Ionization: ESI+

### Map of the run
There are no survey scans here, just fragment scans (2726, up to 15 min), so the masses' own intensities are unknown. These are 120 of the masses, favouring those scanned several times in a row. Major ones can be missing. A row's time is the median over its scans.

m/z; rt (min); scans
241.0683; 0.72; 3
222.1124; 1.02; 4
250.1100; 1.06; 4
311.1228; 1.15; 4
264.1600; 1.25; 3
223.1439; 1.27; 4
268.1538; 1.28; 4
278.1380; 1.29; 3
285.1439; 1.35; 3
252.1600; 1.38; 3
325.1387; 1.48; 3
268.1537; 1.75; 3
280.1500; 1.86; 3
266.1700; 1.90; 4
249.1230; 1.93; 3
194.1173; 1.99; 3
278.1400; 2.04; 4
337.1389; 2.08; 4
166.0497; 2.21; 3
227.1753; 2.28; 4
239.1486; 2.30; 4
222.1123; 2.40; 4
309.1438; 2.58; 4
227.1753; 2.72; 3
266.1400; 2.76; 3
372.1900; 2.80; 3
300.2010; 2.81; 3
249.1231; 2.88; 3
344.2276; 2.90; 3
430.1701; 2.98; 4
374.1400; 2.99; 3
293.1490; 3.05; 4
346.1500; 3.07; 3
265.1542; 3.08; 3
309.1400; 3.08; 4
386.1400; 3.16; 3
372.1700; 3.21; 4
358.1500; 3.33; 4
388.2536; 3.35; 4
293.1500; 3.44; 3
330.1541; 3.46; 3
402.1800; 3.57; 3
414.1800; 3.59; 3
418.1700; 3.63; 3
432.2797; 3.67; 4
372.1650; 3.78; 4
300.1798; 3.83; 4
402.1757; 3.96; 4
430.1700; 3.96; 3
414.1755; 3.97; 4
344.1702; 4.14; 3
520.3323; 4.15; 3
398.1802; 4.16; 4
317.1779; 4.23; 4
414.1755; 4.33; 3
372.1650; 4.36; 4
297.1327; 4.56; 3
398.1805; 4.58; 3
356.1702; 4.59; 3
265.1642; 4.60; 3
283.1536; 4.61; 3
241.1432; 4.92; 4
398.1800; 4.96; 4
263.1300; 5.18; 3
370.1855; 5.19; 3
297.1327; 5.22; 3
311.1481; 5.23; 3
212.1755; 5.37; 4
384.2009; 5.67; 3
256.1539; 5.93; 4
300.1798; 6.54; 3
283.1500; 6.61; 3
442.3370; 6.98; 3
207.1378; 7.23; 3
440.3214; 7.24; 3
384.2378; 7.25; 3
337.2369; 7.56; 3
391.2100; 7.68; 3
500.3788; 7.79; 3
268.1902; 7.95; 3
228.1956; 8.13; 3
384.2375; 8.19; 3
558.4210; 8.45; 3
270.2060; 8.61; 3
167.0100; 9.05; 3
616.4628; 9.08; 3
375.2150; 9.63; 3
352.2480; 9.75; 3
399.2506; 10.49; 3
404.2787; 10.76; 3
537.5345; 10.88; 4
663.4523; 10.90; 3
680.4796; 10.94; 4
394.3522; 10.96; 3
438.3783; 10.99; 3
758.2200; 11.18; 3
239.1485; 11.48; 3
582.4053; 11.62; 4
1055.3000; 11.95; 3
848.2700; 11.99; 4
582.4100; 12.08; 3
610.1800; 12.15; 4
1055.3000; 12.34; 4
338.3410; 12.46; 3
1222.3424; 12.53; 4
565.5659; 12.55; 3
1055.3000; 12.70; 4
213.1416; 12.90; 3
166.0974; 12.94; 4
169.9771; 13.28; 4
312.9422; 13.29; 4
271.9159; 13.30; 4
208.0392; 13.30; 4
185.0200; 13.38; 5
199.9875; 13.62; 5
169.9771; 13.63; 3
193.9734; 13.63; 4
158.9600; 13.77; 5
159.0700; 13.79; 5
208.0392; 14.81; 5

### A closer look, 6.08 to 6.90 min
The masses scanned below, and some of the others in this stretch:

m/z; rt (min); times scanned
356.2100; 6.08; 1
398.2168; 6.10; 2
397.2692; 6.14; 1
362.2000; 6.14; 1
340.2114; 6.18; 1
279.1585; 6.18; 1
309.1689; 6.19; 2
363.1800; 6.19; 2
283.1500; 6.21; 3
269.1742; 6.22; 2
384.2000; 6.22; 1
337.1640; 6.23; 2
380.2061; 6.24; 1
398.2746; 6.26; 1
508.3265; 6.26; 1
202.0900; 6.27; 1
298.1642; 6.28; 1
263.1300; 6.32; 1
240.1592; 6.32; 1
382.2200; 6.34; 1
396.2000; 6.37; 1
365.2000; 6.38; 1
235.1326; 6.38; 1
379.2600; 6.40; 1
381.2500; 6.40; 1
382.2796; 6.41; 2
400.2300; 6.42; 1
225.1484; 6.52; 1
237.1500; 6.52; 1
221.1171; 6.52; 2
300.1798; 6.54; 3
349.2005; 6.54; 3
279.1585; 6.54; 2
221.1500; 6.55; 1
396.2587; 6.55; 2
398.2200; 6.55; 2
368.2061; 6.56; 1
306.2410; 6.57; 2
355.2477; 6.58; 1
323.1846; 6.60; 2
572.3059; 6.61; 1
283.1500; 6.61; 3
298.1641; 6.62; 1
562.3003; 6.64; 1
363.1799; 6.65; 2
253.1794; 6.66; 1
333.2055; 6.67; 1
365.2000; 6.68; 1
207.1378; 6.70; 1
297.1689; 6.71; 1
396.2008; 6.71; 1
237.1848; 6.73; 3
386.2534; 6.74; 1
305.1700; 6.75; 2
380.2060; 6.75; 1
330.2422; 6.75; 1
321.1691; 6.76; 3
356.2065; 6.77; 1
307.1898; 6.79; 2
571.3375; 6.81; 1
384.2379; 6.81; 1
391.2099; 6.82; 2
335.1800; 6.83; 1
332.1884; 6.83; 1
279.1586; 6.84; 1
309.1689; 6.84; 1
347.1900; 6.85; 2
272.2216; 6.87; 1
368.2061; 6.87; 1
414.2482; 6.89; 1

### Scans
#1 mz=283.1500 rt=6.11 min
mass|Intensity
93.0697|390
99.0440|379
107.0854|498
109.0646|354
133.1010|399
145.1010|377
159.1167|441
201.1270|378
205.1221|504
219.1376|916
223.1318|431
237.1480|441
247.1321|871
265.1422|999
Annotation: Low-mass fragments fit 107.0854 C8H11+, 99.0440 C5H7O2+, 93.0697 C7H9+. Formula: undetermined. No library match.

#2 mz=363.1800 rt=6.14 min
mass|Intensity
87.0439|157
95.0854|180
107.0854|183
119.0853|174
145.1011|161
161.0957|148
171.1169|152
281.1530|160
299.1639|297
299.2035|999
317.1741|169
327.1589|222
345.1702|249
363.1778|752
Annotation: C20H27O6+; most likely C20H26O6 as [M+H]+. No structure assigned.
Peak formulas, by exact mass:
363.1778 = C20H27O6+ precursor
345.1702 = C20H25O5+ loss of H2O
327.1589 = C20H23O4+ loss of 2 H2O
317.1741 = C19H25O4+ loss of CH2O2
299.1639 = C19H23O3+ loss of CH2O2 + H2O
281.1530 = C19H21O2+
171.1169 = C13H15+
161.0957 = C11H13O+
119.0853 = C9H11+
107.0854 = C8H11+
95.0854 = C7H11+
87.0439 = C4H7O2+

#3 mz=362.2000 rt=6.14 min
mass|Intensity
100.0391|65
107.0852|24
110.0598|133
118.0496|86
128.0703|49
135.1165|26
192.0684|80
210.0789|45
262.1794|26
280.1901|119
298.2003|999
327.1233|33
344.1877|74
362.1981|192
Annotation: Candidate ion formulas, none certain: C17H32NO5S+, score 0.65. If right, neutral C17H31NO5S, [M+H]+. If C17H32NO5S+: assigned product ions: 344.1877 C17H30NO4S+, 298.2003 C16H28NO4+, 280.1901 C16H26NO3+, 210.0789 C7H16NO4S+, 192.0684 C7H14NO3S+, 128.0703 C6H10NO2+, 118.0496 C4H8NO3+, 110.0598 C6H8NO+, 100.0391 C4H6NO2+. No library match.

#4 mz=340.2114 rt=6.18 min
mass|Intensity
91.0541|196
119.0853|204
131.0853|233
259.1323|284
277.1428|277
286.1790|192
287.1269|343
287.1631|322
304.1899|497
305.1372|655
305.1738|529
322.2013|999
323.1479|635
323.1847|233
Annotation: Ion formula probably C18H30NO5+.
Peak formulas, by exact mass:
323.1847 = C18H27O5+ loss of NH3
322.2013 = C18H28NO4+ loss of H2O
305.1738 = C18H25O4+ loss of H2O + NH3
304.1899 = C18H26NO3+ loss of 2 H2O
287.1631 = C18H23O3+ loss of 2 H2O + NH3
286.1790 = C18H24NO2+ loss of 3 H2O
277.1428 = C16H21O4+
259.1323 = C16H19O3+
131.0853 = C10H11+
119.0853 = C9H11+
91.0541 = C7H7+

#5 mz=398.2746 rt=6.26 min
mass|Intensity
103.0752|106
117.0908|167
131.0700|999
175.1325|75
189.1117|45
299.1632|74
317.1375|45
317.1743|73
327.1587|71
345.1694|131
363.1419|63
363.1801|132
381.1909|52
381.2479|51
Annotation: C18H40NO8+; most likely C18H36O8 as [M+NH4]+. No structure assigned. A better scan would help confirm this.
Chance of each structure for C18H36O8 [M+NH4]+:
CC(O)COC(C)COC(C)COC(C)COC(C)COC(C)C(=O)O (in silico): 0.11
CC(O)COC(C)COC(C)COC(C)C(=O)OC(C)COC(C)CO: 0.03
other: 0.86
Peak formulas, by exact mass:
381.2479 = C18H37O8+ loss of NH3
189.1117 = C9H17O4+
175.1325 = C9H19O3+
131.0700 = C6H11O3+
117.0908 = C6H13O2+
103.0752 = C5H11O2+

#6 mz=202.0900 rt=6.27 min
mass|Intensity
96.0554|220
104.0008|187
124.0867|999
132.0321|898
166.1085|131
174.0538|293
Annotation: Low-mass fragments fit 124.0867 C6H10N3+. Formula: undetermined. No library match.

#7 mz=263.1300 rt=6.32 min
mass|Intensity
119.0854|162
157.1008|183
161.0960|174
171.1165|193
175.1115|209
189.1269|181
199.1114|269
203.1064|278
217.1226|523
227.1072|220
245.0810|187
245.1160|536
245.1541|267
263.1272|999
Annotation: Low-mass fragments fit 171.1165 C13H15+, 157.1008 C12H13+, 119.0854 C9H11+. Formula: undetermined. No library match.

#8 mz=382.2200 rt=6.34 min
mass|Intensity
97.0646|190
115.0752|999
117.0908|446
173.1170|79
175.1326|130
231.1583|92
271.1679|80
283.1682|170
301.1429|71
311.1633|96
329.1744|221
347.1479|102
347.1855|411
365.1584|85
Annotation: Low-mass fragments fit 173.1170 C9H17O3+, 117.0908 C6H13O2+, 115.0752 C6H11O2+, 97.0646 C6H9O+. Formula: undetermined. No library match.

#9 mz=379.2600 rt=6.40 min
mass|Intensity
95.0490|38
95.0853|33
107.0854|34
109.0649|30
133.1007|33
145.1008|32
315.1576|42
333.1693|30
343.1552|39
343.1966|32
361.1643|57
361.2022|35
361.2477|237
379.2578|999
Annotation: Ion formula probably C21H35N2O4+.
Peak formulas, by exact mass:
379.2578 = C21H35N2O4+ precursor
361.2477 = C21H33N2O3+ loss of H2O
109.0649 = C7H9O+
107.0854 = C8H11+
95.0853 = C7H11+
95.0490 = C6H7O+

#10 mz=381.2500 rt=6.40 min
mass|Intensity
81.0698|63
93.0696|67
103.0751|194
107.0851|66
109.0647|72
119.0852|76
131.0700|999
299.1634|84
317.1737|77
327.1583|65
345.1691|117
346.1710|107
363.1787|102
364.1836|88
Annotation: Low-mass fragments fit 131.0700 C6H11O3+, 119.0852 C9H11+, 109.0647 C7H9O+, 107.0851 C8H11+, 103.0751 C5H11O2+, 93.0696 C7H9+, 81.0698 C6H9+. Formula: undetermined. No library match.

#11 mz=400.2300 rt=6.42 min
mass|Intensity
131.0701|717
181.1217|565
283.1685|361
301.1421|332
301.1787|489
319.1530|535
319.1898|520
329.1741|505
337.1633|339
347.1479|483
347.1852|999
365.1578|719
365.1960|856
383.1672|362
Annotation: Low-mass fragments fit 131.0701 C6H11O3+. Formula: undetermined. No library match.

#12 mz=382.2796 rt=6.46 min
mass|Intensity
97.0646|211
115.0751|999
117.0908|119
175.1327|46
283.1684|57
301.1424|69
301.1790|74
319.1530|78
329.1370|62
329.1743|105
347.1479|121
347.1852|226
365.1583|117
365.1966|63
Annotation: C18H40NO7+; most likely C18H36O7 as [M+NH4]+. No structure assigned.
Peak formulas, by exact mass:
175.1327 = C9H19O3+
117.0908 = C6H13O2+
115.0751 = C6H11O2+
97.0646 = C6H9O+

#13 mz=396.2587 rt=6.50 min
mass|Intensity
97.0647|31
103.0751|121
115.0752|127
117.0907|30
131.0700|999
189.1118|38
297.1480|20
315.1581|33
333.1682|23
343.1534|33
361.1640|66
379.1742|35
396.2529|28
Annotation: Ion formula probably C18H38NO8+.
Peak formulas, by exact mass:
131.0700 = C6H11O3+
115.0752 = C6H11O2+
103.0751 = C5H11O2+

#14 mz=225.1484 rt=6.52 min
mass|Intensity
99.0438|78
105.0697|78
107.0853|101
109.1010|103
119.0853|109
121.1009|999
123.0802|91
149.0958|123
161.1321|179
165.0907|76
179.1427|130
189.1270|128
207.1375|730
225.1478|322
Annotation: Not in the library, but it fragments like 7-methylidene-10-oxo-4-propan-2-ylundec-5-enoic acid (C=C(C=CC(CCC(=O)O)C(C)C)CCC(C)=O) offset by -28.0313 = -C2H4. So [M+H]+ of C13H20O3. The formula is firmer than the structure.
Peak formulas, by exact mass:
225.1478 = C13H21O3+ precursor
207.1375 = C13H19O2+ loss of H2O
189.1270 = C13H17O+ loss of 2 H2O
165.0907 = C10H13O2+ loss of C3H8O
161.1321 = C12H17+ loss of CH2O2 + H2O
149.0958 = C10H13O+ loss of C3H8O2
119.0853 = C9H11+
109.1010 = C8H13+
107.0853 = C8H11+
105.0697 = C8H9+
99.0438 = C5H7O2+

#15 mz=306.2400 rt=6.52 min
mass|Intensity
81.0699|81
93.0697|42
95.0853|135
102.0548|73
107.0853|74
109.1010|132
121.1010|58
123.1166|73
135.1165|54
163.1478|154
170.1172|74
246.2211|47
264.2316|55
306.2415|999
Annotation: Ion formula probably C19H32NO2+.
Peak formulas, by exact mass:
306.2415 = C19H32NO2+ precursor
264.2316 = C17H30NO+ loss of C2H2O
246.2211 = C17H28N+ loss of C2H4O2
170.1172 = C9H16NO2+
163.1478 = C12H19+
135.1165 = C10H15+
123.1166 = C9H15+
109.1010 = C8H13+
107.0853 = C8H11+
102.0548 = C4H8NO2+
95.0853 = C7H11+
93.0697 = C7H9+
81.0699 = C6H9+

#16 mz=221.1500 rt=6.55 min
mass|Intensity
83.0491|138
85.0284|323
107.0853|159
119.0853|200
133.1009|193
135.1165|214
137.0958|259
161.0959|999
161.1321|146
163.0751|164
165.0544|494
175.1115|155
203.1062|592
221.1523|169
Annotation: C12H22NaO2+; most likely C12H22O2 as [M+Na]+. No structure assigned.

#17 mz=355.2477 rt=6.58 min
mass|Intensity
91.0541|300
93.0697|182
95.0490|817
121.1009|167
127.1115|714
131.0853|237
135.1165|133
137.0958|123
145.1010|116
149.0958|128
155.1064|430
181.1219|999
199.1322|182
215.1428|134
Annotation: Ion formula probably C20H35O5+.
Peak formulas, by exact mass:
199.1322 = C11H19O3+
181.1219 = C11H17O2+
155.1064 = C9H15O2+
149.0958 = C10H13O+
137.0958 = C9H13O+
135.1165 = C10H15+
131.0853 = C10H11+
127.1115 = C8H15O+
95.0490 = C6H7O+
93.0697 = C7H9+
91.0541 = C7H7+

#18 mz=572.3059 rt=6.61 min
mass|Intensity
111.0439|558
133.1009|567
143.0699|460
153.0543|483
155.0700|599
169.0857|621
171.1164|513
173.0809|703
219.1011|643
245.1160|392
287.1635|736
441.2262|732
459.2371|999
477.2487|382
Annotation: C28H46NO11+; most likely C28H42O11 as [M+NH4]+. No structure assigned.
Peak formulas, by exact mass:
477.2487 = C26H37O8+
459.2371 = C26H35O7+
441.2262 = C26H33O6+
287.1635 = C18H23O3+
245.1160 = C15H17O3+
219.1011 = C13H15O3+
173.0809 = C8H13O4+
171.1164 = C13H15+
169.0857 = C9H13O3+
155.0700 = C8H11O3+
153.0543 = C8H9O3+
143.0699 = C7H11O3+
111.0439 = C6H7O2+

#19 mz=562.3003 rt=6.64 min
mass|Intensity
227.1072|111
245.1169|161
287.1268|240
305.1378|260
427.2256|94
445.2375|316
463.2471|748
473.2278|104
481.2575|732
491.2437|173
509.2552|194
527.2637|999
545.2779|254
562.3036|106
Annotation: C30H44NO9+; most likely C30H40O9 as [M+NH4]+. No structure assigned.
Peak formulas, by exact mass:
562.3036 = C30H44NO9+ precursor
527.2637 = C30H39O8+ loss of H2O + NH3
491.2437 = C30H35O6+
481.2575 = C29H37O6+
463.2471 = C29H35O5+
445.2375 = C29H33O4+
427.2256 = C29H31O3+
305.1378 = C17H21O5+
287.1268 = C17H19O4+
245.1169 = C15H17O3+
227.1072 = C15H15O2+

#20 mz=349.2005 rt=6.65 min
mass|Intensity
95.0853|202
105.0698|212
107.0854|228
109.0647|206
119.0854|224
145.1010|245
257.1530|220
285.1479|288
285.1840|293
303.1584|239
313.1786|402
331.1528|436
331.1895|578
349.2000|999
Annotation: C20H29O5+; most likely C20H28O5 as [M+H]+. No structure assigned.
Peak formulas, by exact mass:
349.2000 = C20H29O5+ precursor
331.1895 = C20H27O4+ loss of H2O
313.1786 = C20H25O3+ loss of 2 H2O
303.1584 = C18H23O4+ loss of C2H6O
285.1840 = C19H25O2+ loss of CH2O2 + H2O
285.1479 = C18H21O3+
257.1530 = C17H21O2+ loss of C3H8O3
119.0854 = C9H11+
109.0647 = C7H9O+
107.0854 = C8H11+
105.0698 = C8H9+
95.0853 = C7H11+

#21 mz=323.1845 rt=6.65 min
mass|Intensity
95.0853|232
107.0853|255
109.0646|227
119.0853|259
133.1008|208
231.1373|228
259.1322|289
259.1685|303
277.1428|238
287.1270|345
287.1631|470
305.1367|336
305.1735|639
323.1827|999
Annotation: Mass differences fit H2O to 305.1735, 2 H2O to 287.1631, C2H6O to 277.1428, CH2O2 + H2O to 259.1685. Low-mass fragments fit 119.0853 C9H11+, 109.0646 C7H9O+, 107.0853 C8H11+, 95.0853 C7H11+. Formula: undetermined. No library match.

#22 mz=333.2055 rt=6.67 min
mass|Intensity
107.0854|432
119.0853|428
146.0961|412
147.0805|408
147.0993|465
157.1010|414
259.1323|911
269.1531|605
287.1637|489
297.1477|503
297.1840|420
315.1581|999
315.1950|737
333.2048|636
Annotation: Ion formula C20H29O4+; adduct and structure open.
Peak formulas, by exact mass:
333.2048 = C20H29O4+ precursor
315.1950 = C20H27O3+ loss of H2O
297.1840 = C20H25O2+ loss of 2 H2O
287.1637 = C18H23O3+ loss of C2H6O
269.1531 = C18H21O2+
259.1323 = C16H19O3+ loss of C4H10O
157.1010 = C12H13+
147.0805 = C10H11O+
119.0853 = C9H11+
107.0854 = C8H11+

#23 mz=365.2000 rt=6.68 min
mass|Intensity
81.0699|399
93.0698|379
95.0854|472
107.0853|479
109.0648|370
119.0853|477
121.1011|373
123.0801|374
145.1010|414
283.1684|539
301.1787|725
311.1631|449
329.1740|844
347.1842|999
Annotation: Probably not a sample metabolite as such: calcium adduct ion, CaC16H36NO3Cl+. A better scan would help confirm this.

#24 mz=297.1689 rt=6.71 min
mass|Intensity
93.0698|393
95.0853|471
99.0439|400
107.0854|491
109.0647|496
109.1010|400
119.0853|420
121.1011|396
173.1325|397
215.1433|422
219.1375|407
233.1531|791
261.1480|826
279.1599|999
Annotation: Ion formula C16H25O5+; adduct and structure open.
Peak formulas, by exact mass:
261.1480 = C16H21O3+ loss of 2 H2O
233.1531 = C15H21O2+ loss of CH2O2 + H2O
219.1375 = C14H19O2+ loss of C2H6O3
215.1433 = C15H19O+
173.1325 = C13H17+
119.0853 = C9H11+
109.1010 = C8H13+
109.0647 = C7H9O+
107.0854 = C8H11+
99.0439 = C5H7O2+
95.0853 = C7H11+
93.0698 = C7H9+

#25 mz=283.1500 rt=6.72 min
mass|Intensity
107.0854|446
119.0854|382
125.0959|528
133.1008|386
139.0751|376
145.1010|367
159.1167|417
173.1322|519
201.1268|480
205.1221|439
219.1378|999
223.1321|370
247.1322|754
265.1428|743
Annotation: Low-mass fragments fit 173.1322 C13H17+, 125.0959 C8H13O+, 119.0854 C9H11+, 107.0854 C8H11+. Formula: undetermined. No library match.

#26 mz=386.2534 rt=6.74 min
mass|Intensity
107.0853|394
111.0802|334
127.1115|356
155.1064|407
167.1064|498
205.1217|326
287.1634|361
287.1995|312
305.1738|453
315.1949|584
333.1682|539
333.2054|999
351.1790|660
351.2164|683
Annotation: C20H36NO6+; most likely C20H32O6 as [M+NH4]+. No structure assigned.
Peak formulas, by exact mass:
351.2164 = C20H31O5+ loss of H2O + NH3
333.2054 = C20H29O4+ loss of 2 H2O + NH3
315.1949 = C20H27O3+
305.1738 = C18H25O4+
287.1995 = C19H27O2+
287.1634 = C18H23O3+
205.1217 = C13H17O2+
167.1064 = C10H15O2+
155.1064 = C9H15O2+
127.1115 = C8H15O+
111.0802 = C7H11O+
107.0853 = C8H11+

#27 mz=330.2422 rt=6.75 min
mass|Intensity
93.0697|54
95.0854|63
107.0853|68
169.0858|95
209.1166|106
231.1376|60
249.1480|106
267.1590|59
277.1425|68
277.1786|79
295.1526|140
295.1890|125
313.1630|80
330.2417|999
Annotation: Ion formula probably C21H32NO2+.
Chance of each structure for C21H31NO2 [M+H]+:
Androisoxazole, CC12Cc3conc3CC1CCC1C2CCC2(C)C1CCC2(C)O: 0.08
CC(N=O)C1=CCC2C3CC=C4CC(O)CCC4(C)C3CCC12C: 0.03
other: 0.89
Peak formulas, by exact mass:
330.2417 = C21H32NO2+ precursor
231.1376 = C15H19O2+ loss of C6H13N
107.0853 = C8H11+
95.0854 = C7H11+
93.0697 = C7H9+

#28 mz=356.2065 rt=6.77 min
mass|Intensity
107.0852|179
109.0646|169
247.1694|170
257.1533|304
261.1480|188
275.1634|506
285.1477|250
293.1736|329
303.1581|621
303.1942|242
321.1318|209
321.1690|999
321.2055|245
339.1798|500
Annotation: C18H30NO6+; most likely C18H26O6 as [M+NH4]+. No structure assigned.
Peak formulas, by exact mass:
339.1798 = C18H27O6+ loss of NH3
321.1690 = C18H25O5+ loss of H2O + NH3
303.1581 = C18H23O4+ loss of 2 H2O + NH3
293.1736 = C17H25O4+ loss of CH5NO2
285.1477 = C18H21O3+
275.1634 = C17H23O3+
261.1480 = C16H21O3+
257.1533 = C17H21O2+
247.1694 = C16H23O2+
109.0646 = C7H9O+
107.0852 = C8H11+

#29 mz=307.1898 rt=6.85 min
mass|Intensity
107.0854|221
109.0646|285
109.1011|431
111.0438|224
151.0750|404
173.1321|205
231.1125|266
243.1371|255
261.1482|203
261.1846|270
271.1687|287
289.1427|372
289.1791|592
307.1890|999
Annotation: Ion formula C18H27O4+; adduct and structure open.
Peak formulas, by exact mass:
307.1890 = C18H27O4+ precursor
289.1791 = C18H25O3+ loss of H2O
271.1687 = C18H23O2+ loss of 2 H2O
261.1846 = C17H25O2+ loss of CH2O2
261.1482 = C16H21O3+ loss of C2H6O
243.1371 = C16H19O2+
173.1321 = C13H17+
151.0750 = C9H11O2+
111.0438 = C6H7O2+
109.1011 = C8H13+
109.0646 = C7H9O+
107.0854 = C8H11+

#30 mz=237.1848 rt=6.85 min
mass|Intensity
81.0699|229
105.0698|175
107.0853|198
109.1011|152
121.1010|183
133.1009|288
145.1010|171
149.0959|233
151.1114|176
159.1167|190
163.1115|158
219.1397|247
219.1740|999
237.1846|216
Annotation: C15H25O2+; most likely C15H24O2 as [M+H]+. No structure assigned.
Peak formulas, by exact mass:
237.1846 = C15H25O2+ precursor
219.1740 = C15H23O+ loss of H2O
163.1115 = C11H15O+ loss of C4H10O
151.1114 = C10H15O+ loss of C5H10O
149.0959 = C10H13O+ loss of C5H12O
109.1011 = C8H13+
107.0853 = C8H11+
105.0698 = C8H9+
81.0699 = C6H9+

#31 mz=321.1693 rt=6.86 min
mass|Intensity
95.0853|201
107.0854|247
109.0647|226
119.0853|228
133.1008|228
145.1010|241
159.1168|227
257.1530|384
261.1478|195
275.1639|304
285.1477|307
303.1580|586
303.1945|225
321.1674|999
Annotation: Ion formula C18H25O5+; adduct and structure open.
Peak formulas, by exact mass:
321.1674 = C18H25O5+ precursor
303.1580 = C18H23O4+ loss of H2O
285.1477 = C18H21O3+ loss of 2 H2O
275.1639 = C17H23O3+ loss of CH2O2
261.1478 = C16H21O3+ loss of C2H4O2
257.1530 = C17H21O2+ loss of CH2O2 + H2O
119.0853 = C9H11+
109.0647 = C7H9O+
107.0854 = C8H11+
95.0853 = C7H11+

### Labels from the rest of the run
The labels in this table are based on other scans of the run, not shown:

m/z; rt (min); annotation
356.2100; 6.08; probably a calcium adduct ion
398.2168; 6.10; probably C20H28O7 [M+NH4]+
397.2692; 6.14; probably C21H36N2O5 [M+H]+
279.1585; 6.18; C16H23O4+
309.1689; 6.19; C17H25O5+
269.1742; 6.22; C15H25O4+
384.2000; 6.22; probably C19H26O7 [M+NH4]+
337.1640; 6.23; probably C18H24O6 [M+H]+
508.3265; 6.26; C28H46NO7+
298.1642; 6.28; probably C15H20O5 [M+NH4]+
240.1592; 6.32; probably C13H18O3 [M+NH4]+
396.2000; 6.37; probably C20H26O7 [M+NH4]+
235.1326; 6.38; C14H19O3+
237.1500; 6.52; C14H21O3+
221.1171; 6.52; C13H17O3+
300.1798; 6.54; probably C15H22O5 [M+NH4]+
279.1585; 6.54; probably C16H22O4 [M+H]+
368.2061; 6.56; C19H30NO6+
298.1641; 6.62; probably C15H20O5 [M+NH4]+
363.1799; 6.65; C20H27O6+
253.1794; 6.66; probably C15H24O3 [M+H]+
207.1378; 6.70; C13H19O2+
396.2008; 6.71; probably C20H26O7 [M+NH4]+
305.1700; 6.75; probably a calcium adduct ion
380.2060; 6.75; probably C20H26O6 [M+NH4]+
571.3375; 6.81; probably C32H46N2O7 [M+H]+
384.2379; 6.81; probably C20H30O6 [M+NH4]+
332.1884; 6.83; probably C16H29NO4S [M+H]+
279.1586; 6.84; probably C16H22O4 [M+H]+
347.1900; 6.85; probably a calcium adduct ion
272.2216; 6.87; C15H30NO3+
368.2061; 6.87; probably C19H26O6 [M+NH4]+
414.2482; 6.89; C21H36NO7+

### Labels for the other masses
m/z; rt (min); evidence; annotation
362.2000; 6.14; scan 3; unknown
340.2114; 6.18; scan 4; tentatively C18H30NO5+
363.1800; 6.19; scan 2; probably C20H26O6 [M+H]+
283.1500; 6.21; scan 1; unknown
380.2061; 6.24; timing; probably [M+NH4]+ of the molecule that gives 363.1800 (C20H26O6)
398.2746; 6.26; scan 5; probably C18H36O8 [M+NH4]+
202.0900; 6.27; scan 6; unknown
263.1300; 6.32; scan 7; unknown
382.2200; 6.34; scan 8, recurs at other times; unknown (perhaps background, or a peak's tail)
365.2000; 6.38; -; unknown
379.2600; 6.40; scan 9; tentatively C21H35N2O4+
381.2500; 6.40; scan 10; unknown
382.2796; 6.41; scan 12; probably C18H36O7 [M+NH4]+
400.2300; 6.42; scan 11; unknown
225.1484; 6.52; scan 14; probably C13H20O3 [M+H]+
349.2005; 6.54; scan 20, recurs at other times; probably C20H28O5 [M+H]+ (perhaps background, or a peak's tail)
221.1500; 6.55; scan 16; probably C12H22O2 [M+Na]+
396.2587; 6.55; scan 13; tentatively C18H38NO8+
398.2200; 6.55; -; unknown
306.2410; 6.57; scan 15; tentatively C19H32NO2+
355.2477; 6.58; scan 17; tentatively C20H35O5+
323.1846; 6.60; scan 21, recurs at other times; unknown (perhaps background, or a peak's tail)
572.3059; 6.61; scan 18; probably C28H42O11 [M+NH4]+
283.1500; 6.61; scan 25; unknown
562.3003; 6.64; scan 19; probably C30H40O9 [M+NH4]+
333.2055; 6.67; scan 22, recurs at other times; C20H29O4+ (perhaps background, or a peak's tail)
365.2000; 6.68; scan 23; probably a calcium adduct ion
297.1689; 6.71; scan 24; C16H25O5+
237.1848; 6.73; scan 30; probably C15H24O2 [M+H]+
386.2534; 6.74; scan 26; probably C20H32O6 [M+NH4]+
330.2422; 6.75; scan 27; tentatively C21H32NO2+
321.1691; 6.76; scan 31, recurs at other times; C18H25O5+ (perhaps background, or a peak's tail)
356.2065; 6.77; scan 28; probably C18H26O6 [M+NH4]+
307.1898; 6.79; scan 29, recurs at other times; C18H27O4+ (perhaps background, or a peak's tail)
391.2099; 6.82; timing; probably [M+Na]+ of the molecule that gives 386.2534 (C20H32O6)
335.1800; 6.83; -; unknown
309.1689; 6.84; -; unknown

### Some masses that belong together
- At 6.19 min, 2 masses probably come from one molecule, C20H26O6: 363.1800 [M+H]+ and 380.2061 [M+NH4]+.
- At 6.74 min, 2 masses probably come from one molecule, C20H32O6: 386.2534 [M+NH4]+ and 391.2099 [M+Na]+.